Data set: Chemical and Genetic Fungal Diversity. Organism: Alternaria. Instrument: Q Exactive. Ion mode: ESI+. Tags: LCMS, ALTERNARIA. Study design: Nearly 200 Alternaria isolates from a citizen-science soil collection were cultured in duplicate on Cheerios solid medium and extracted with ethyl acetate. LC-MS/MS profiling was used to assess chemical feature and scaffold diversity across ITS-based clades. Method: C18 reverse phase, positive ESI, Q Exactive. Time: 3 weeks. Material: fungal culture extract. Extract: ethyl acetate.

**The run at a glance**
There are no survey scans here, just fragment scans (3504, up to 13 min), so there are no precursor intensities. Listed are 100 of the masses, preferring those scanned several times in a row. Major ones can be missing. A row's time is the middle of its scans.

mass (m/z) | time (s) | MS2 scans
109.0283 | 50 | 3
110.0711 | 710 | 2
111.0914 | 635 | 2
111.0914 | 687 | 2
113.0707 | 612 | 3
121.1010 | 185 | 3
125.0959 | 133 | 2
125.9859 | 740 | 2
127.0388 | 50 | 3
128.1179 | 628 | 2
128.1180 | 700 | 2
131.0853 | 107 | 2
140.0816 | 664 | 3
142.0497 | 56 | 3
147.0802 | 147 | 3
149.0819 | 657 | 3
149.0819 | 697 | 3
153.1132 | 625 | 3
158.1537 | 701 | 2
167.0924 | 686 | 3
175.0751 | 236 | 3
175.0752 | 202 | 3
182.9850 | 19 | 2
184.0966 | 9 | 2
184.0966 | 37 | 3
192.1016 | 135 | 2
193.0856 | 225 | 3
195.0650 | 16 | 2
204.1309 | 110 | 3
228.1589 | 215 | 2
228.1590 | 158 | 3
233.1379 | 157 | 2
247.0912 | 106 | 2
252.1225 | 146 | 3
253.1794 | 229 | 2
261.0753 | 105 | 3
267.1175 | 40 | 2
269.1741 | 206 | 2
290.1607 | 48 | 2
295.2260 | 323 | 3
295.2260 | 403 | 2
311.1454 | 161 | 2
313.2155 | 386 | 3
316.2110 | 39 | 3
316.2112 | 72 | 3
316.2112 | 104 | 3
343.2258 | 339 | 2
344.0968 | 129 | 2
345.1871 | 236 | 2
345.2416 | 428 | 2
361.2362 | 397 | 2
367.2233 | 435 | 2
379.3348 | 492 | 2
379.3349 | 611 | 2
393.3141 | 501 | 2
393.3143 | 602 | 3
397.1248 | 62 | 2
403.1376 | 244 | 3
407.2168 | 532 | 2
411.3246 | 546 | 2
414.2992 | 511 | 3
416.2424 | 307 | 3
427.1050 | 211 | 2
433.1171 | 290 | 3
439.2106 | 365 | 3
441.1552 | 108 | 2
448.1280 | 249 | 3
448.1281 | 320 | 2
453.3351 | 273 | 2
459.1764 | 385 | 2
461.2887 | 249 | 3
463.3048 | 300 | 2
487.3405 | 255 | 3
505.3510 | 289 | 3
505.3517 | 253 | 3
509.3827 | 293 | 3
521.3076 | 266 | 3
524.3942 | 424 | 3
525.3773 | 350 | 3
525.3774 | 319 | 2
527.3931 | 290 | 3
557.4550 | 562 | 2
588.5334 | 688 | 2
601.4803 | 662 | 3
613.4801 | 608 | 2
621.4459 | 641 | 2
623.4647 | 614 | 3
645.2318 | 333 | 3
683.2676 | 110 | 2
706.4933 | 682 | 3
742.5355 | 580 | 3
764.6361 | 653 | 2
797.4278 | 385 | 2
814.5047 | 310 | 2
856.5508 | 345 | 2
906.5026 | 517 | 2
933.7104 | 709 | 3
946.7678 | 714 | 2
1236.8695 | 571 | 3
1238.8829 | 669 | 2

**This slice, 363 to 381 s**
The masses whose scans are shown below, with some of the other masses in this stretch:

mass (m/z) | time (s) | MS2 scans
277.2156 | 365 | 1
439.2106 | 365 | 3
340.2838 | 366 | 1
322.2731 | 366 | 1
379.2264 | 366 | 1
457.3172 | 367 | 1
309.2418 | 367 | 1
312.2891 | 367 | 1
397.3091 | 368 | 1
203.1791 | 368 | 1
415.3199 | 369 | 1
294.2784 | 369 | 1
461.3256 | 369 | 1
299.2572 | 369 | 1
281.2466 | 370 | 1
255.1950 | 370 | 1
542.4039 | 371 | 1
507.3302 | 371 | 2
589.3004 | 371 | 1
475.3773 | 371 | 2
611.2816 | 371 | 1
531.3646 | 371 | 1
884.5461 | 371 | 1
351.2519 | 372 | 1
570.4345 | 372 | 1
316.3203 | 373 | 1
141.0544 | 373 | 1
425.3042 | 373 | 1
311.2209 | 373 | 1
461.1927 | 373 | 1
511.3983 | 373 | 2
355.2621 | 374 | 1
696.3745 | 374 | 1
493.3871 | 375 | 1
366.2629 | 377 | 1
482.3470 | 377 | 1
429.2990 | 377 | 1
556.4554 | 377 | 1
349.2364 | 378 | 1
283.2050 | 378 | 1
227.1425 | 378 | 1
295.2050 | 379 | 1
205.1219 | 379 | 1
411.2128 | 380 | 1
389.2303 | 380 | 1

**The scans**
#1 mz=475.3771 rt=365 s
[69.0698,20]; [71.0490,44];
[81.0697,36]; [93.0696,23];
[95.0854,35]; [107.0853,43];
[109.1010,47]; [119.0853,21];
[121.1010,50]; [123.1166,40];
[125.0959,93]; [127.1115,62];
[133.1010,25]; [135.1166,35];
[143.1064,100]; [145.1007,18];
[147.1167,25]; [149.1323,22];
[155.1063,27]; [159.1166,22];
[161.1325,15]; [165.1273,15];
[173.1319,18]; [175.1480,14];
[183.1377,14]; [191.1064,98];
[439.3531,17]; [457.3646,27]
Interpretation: Composition C30H51O4+; not identified further. Estimated probability 1.00.

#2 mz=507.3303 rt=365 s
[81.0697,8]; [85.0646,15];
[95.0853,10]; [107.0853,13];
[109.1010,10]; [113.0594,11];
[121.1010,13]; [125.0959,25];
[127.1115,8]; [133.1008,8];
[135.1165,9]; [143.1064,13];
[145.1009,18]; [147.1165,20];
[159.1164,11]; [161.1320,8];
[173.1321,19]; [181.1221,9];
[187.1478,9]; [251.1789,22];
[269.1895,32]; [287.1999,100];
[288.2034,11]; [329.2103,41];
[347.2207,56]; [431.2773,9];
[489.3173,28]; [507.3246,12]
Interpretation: Composition C29H47O7+; not identified further. Estimated probability 1.00.

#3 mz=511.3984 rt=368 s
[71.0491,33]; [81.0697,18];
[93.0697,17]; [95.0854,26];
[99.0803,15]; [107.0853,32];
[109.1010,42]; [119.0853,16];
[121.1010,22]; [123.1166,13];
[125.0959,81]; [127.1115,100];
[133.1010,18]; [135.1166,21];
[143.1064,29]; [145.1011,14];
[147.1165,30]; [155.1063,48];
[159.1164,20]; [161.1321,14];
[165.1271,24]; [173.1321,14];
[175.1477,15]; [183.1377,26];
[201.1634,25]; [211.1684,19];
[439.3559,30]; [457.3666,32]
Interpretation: C30H55O6+; most likely C30H54O6 as [M+H]+. No structure assigned. Estimated probability 0.93.

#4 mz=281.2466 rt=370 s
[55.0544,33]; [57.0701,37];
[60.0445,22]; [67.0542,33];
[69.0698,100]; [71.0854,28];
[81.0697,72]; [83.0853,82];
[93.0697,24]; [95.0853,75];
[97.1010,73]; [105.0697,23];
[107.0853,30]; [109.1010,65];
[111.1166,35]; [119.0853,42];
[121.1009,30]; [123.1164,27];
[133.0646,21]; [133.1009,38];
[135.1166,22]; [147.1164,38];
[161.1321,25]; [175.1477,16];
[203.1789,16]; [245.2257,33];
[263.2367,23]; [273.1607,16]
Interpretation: Composition C18H33O2+; not identified further. Estimated probability 1.00.

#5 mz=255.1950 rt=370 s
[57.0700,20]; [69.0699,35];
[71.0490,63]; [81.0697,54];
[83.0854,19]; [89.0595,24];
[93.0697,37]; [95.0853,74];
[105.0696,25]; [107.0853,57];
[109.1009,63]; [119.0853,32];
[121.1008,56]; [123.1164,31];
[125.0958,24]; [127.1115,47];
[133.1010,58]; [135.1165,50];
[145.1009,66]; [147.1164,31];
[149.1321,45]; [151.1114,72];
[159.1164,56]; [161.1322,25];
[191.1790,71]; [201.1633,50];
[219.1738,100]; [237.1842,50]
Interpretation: Composition C15H27O3+; not identified further. Estimated probability 1.00.

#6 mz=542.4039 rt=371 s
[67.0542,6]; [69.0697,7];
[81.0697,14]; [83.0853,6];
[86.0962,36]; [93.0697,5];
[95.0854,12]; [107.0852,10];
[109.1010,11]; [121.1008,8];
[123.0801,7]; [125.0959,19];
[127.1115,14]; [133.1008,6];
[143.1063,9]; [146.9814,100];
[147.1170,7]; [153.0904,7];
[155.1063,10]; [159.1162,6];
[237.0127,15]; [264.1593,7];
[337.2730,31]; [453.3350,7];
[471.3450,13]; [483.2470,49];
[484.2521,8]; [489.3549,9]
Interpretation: Composition C30H56NO7+; not identified further. A better scan would help confirm this.

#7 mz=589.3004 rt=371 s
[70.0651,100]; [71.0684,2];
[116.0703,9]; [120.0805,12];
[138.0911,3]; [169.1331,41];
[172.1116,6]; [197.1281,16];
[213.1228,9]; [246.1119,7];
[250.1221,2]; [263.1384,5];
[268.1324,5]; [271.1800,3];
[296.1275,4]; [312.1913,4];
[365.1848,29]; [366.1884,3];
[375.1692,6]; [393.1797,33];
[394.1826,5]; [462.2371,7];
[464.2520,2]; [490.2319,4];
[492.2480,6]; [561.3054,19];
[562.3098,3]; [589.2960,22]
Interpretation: C33H41N4O6+; most likely C33H40N4O6 as [M+H]+. No structure assigned. Estimated probability 1.00. Likely class: Peptidomimetics.
Candidates for C33H40N4O6 [M+H]+, with the chance of each: CC(C)C1NC(=O)C2CCCN2C(=O)C(Cc2ccccc2)NC(=O)C(Cc2ccccc2)OC(=O)C2CCCN2C1=O (in silico) 0.21 | other 0.79

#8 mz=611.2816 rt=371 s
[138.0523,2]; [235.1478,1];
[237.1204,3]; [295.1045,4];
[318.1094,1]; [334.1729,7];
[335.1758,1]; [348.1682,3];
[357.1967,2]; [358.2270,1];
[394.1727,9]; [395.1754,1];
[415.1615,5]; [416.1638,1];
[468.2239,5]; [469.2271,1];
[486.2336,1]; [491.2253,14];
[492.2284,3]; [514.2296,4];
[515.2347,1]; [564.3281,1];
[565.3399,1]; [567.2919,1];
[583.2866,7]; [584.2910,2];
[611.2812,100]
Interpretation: Comes out with scan 7, and together they fit one molecule, C33H40N4O6, as [M+H]+ there and [M+Na]+ here. That would make the ion C33H40N4NaO6+.
Candidates for C33H40N4O6 [M+Na]+, with the chance of each: CC(C)C1NC(=O)C2CCCN2C(=O)C(Cc2ccccc2)NC(=O)C(Cc2ccccc2)OC(=O)C2CCCN2C1=O (in silico) 0.13 | other 0.87

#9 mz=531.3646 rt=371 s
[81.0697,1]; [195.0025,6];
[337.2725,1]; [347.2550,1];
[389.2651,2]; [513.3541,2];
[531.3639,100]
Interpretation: Neutral losses: H2O to 513.3541. C30H52NaO6+; most likely C30H52O6 as [M+Na]+. No structure assigned. Estimated probability 0.92.

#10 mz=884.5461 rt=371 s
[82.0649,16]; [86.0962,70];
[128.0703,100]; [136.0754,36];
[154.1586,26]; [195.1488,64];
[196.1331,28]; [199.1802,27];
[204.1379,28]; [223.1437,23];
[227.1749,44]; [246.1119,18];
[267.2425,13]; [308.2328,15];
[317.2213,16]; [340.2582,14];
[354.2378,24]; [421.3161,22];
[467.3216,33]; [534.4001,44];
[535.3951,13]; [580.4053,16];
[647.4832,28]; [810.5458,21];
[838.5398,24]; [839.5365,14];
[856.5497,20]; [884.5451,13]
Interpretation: Neutral losses: CO to 856.5497, CH2O2 to 838.5398, C2H2O3 to 810.5458. Fragments with one fitting formula: 154.1586 C10H20N+, 136.0754 C8H10NO+, 128.0703 C6H10NO2+, 86.0962 C5H12N+, 82.0649 C5H8N+. Commonly read as 136.0754 (tyrosine immonium), 86.0962 (leucine or isoleucine immonium), though other structures fit. Formula: undetermined. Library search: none.

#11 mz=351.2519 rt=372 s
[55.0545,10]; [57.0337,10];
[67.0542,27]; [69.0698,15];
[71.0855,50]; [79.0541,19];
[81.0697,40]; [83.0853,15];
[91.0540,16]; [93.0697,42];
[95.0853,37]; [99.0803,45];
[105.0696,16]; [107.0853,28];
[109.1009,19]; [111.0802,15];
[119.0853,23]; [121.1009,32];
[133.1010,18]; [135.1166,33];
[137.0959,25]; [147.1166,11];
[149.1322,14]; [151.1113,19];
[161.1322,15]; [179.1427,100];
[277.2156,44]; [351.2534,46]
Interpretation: Composition C21H35O4+; not identified further. Estimated probability 1.00.

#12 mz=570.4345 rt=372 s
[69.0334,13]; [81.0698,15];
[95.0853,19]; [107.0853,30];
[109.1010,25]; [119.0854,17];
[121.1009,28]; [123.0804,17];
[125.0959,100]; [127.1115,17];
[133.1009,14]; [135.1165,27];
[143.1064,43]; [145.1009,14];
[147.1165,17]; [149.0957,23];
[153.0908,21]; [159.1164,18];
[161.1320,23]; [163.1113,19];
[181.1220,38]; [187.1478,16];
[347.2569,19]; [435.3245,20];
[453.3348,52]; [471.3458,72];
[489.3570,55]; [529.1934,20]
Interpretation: C32H60NO7+; most likely C32H56O7 as [M+NH4]+. No structure assigned. Estimated probability 0.95.

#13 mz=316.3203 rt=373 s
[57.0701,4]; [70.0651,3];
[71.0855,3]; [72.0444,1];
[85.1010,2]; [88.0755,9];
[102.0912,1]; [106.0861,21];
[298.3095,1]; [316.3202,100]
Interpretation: Composition C19H42NO2+; not identified further. Estimated probability 1.00.

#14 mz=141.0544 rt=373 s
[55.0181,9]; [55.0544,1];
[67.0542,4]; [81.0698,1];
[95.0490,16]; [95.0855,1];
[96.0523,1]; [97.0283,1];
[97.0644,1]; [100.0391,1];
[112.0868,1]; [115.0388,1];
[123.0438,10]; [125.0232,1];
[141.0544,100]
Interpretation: Composition C7H9O3+; not identified further. Estimated probability 1.00.

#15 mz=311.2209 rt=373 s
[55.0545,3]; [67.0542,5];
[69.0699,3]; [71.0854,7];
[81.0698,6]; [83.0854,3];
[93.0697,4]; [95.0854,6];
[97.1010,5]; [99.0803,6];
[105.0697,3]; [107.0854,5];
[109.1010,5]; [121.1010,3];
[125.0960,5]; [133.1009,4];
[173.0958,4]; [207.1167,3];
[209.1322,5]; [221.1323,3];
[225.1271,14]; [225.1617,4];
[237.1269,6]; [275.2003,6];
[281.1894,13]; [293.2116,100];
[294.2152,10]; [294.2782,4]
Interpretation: Neutral losses: H2O to 293.2116. C18H31O4+; most likely C18H30O4 as [M+H]+. No structure assigned.

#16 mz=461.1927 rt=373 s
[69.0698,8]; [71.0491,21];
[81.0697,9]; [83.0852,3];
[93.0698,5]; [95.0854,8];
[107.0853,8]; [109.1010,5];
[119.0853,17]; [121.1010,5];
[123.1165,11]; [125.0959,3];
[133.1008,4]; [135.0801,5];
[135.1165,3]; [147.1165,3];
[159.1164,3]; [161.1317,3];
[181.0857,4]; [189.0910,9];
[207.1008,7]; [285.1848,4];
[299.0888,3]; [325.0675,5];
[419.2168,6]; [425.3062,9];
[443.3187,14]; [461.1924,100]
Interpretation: Ion formula probably C26H30NaO6+. A better scan would help confirm this. Estimated probability 0.74.

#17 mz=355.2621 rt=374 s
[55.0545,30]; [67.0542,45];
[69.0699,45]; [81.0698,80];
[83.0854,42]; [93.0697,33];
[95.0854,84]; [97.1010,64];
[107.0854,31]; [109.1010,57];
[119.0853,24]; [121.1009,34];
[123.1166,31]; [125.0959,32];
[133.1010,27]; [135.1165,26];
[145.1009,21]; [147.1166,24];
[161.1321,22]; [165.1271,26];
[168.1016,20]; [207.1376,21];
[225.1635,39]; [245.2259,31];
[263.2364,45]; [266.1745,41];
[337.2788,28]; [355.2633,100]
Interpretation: Composition C24H35O2+; not identified further. Estimated probability 1.00.

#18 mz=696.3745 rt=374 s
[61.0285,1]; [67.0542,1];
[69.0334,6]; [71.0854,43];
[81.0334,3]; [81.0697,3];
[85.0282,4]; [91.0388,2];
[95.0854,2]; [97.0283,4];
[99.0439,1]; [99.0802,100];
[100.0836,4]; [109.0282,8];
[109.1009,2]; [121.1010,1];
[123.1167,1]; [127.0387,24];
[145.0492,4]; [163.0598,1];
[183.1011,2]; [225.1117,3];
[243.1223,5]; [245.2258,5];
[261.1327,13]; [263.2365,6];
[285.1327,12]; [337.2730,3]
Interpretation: Fragments with one fitting formula: 127.0387 C6H7O3+, 109.0282 C6H5O2+, 99.0802 C6H11O+, 71.0854 C5H11+, 69.0334 C4H5O+. Tentative formulas, best first: C39H54NO10+ 0.09. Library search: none.

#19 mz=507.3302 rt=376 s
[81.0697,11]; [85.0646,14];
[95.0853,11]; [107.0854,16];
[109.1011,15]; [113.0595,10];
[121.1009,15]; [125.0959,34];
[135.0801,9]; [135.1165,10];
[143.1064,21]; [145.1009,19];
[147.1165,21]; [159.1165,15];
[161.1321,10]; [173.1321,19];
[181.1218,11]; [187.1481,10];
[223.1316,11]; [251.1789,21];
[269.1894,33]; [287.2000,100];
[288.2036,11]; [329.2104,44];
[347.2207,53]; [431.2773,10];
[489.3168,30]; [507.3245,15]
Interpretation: Composition C29H47O7+; not identified further. Estimated probability 1.00.

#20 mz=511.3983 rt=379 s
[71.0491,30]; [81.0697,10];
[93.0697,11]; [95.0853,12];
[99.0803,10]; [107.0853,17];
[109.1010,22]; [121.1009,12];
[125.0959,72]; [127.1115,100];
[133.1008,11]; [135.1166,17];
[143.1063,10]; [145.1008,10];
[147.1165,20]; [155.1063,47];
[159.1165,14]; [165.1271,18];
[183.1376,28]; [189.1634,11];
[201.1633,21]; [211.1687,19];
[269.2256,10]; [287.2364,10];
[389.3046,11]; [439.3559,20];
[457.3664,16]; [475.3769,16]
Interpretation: C30H55O6+; most likely C30H54O6 as [M+H]+. No structure assigned. Estimated probability 0.93.

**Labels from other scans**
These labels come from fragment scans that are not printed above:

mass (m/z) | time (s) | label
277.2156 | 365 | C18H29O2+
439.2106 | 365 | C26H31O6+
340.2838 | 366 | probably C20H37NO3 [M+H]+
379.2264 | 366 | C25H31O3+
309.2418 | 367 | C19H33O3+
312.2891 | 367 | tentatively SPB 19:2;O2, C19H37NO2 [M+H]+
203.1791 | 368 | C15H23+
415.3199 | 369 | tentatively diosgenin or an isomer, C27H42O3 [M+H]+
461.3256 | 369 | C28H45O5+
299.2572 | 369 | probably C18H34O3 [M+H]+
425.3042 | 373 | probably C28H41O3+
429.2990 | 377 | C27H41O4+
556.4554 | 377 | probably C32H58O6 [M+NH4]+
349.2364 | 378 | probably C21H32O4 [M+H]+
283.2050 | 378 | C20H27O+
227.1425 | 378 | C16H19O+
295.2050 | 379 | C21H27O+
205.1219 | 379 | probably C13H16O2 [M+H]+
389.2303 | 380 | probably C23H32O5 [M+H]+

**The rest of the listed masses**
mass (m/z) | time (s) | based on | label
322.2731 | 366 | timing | probably [M+H-H2O]+ of the molecule that gives 340.2838 (C20H37NO3)
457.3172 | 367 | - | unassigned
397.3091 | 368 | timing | probably [M+H-H2O]+ of the molecule that gives 415.3199 (tentatively diosgenin or an isomer)
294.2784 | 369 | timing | probably [M+H-H2O]+ of the molecule that gives 312.2891 (tentatively SPB 19:2;O2)
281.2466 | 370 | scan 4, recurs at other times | C18H33O2+ (perhaps background, or a peak's tail)
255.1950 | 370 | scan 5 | C15H27O3+
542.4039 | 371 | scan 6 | probably C30H56NO7+
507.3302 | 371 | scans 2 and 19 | C29H47O7+
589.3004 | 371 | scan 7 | probably C33H40N4O6 [M+H]+
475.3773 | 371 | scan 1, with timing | probably [M+H-2H2O]+ of the molecule that gives 511.3983 (C30H54O6)
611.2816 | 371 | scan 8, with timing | probably [M+Na]+ of the molecule that gives 589.3004 (C33H40N4O6)
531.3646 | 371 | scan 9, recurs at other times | probably C30H52O6 [M+Na]+ (perhaps background, or a peak's tail)
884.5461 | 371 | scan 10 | unassigned
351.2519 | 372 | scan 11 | C21H35O4+
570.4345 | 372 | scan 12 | probably C32H56O7 [M+NH4]+
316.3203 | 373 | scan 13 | C19H42NO2+
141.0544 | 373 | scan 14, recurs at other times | C7H9O3+ (perhaps background, or a peak's tail)
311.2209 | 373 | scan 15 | probably C18H30O4 [M+H]+
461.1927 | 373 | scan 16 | tentatively C26H30NaO6+
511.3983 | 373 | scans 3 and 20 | probably C30H54O6 [M+H]+
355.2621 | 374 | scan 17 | C24H35O2+
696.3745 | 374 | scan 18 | unassigned
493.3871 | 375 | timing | probably [M+H-H2O]+ of the molecule that gives 511.3983 (C30H54O6)
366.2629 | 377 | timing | probably [M+NH4]+ of the molecule that gives 349.2364 (C21H32O4)
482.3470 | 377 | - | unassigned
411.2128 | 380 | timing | probably [M+Na]+ of the molecule that gives 389.2303 (C23H32O5)

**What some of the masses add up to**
- At 366 s, 2 masses probably come from one molecule, C20H37NO3: 340.2838 [M+H]+ and 322.2731 [M+H-H2O]+.
- At 367 s, 2 masses probably come from one molecule, tentatively SPB 19:2;O2 (C19H37NO2): 312.2891 [M+H]+ and 294.2784 [M+H-H2O]+.
- At 369 s, 2 masses probably come from one molecule, tentatively diosgenin or an isomer (C27H42O3): 415.3199 [M+H]+ and 397.3091 [M+H-H2O]+.
- At 371 s, 2 masses probably come from one molecule, C33H40N4O6: 589.3004 [M+H]+ and 611.2816 [M+Na]+.
- At 373 s, 3 masses probably come from one molecule, C30H54O6: 511.3983 [M+H]+, 493.3871 [M+H-H2O]+ and 475.3773 [M+H-2H2O]+.
- At 378 s, 2 masses probably come from one molecule, C21H32O4: 349.2364 [M+H]+ and 366.2629 [M+NH4]+.
- At 380 s, 2 masses probably come from one molecule, C23H32O5: 389.2303 [M+H]+ and 411.2128 [M+Na]+.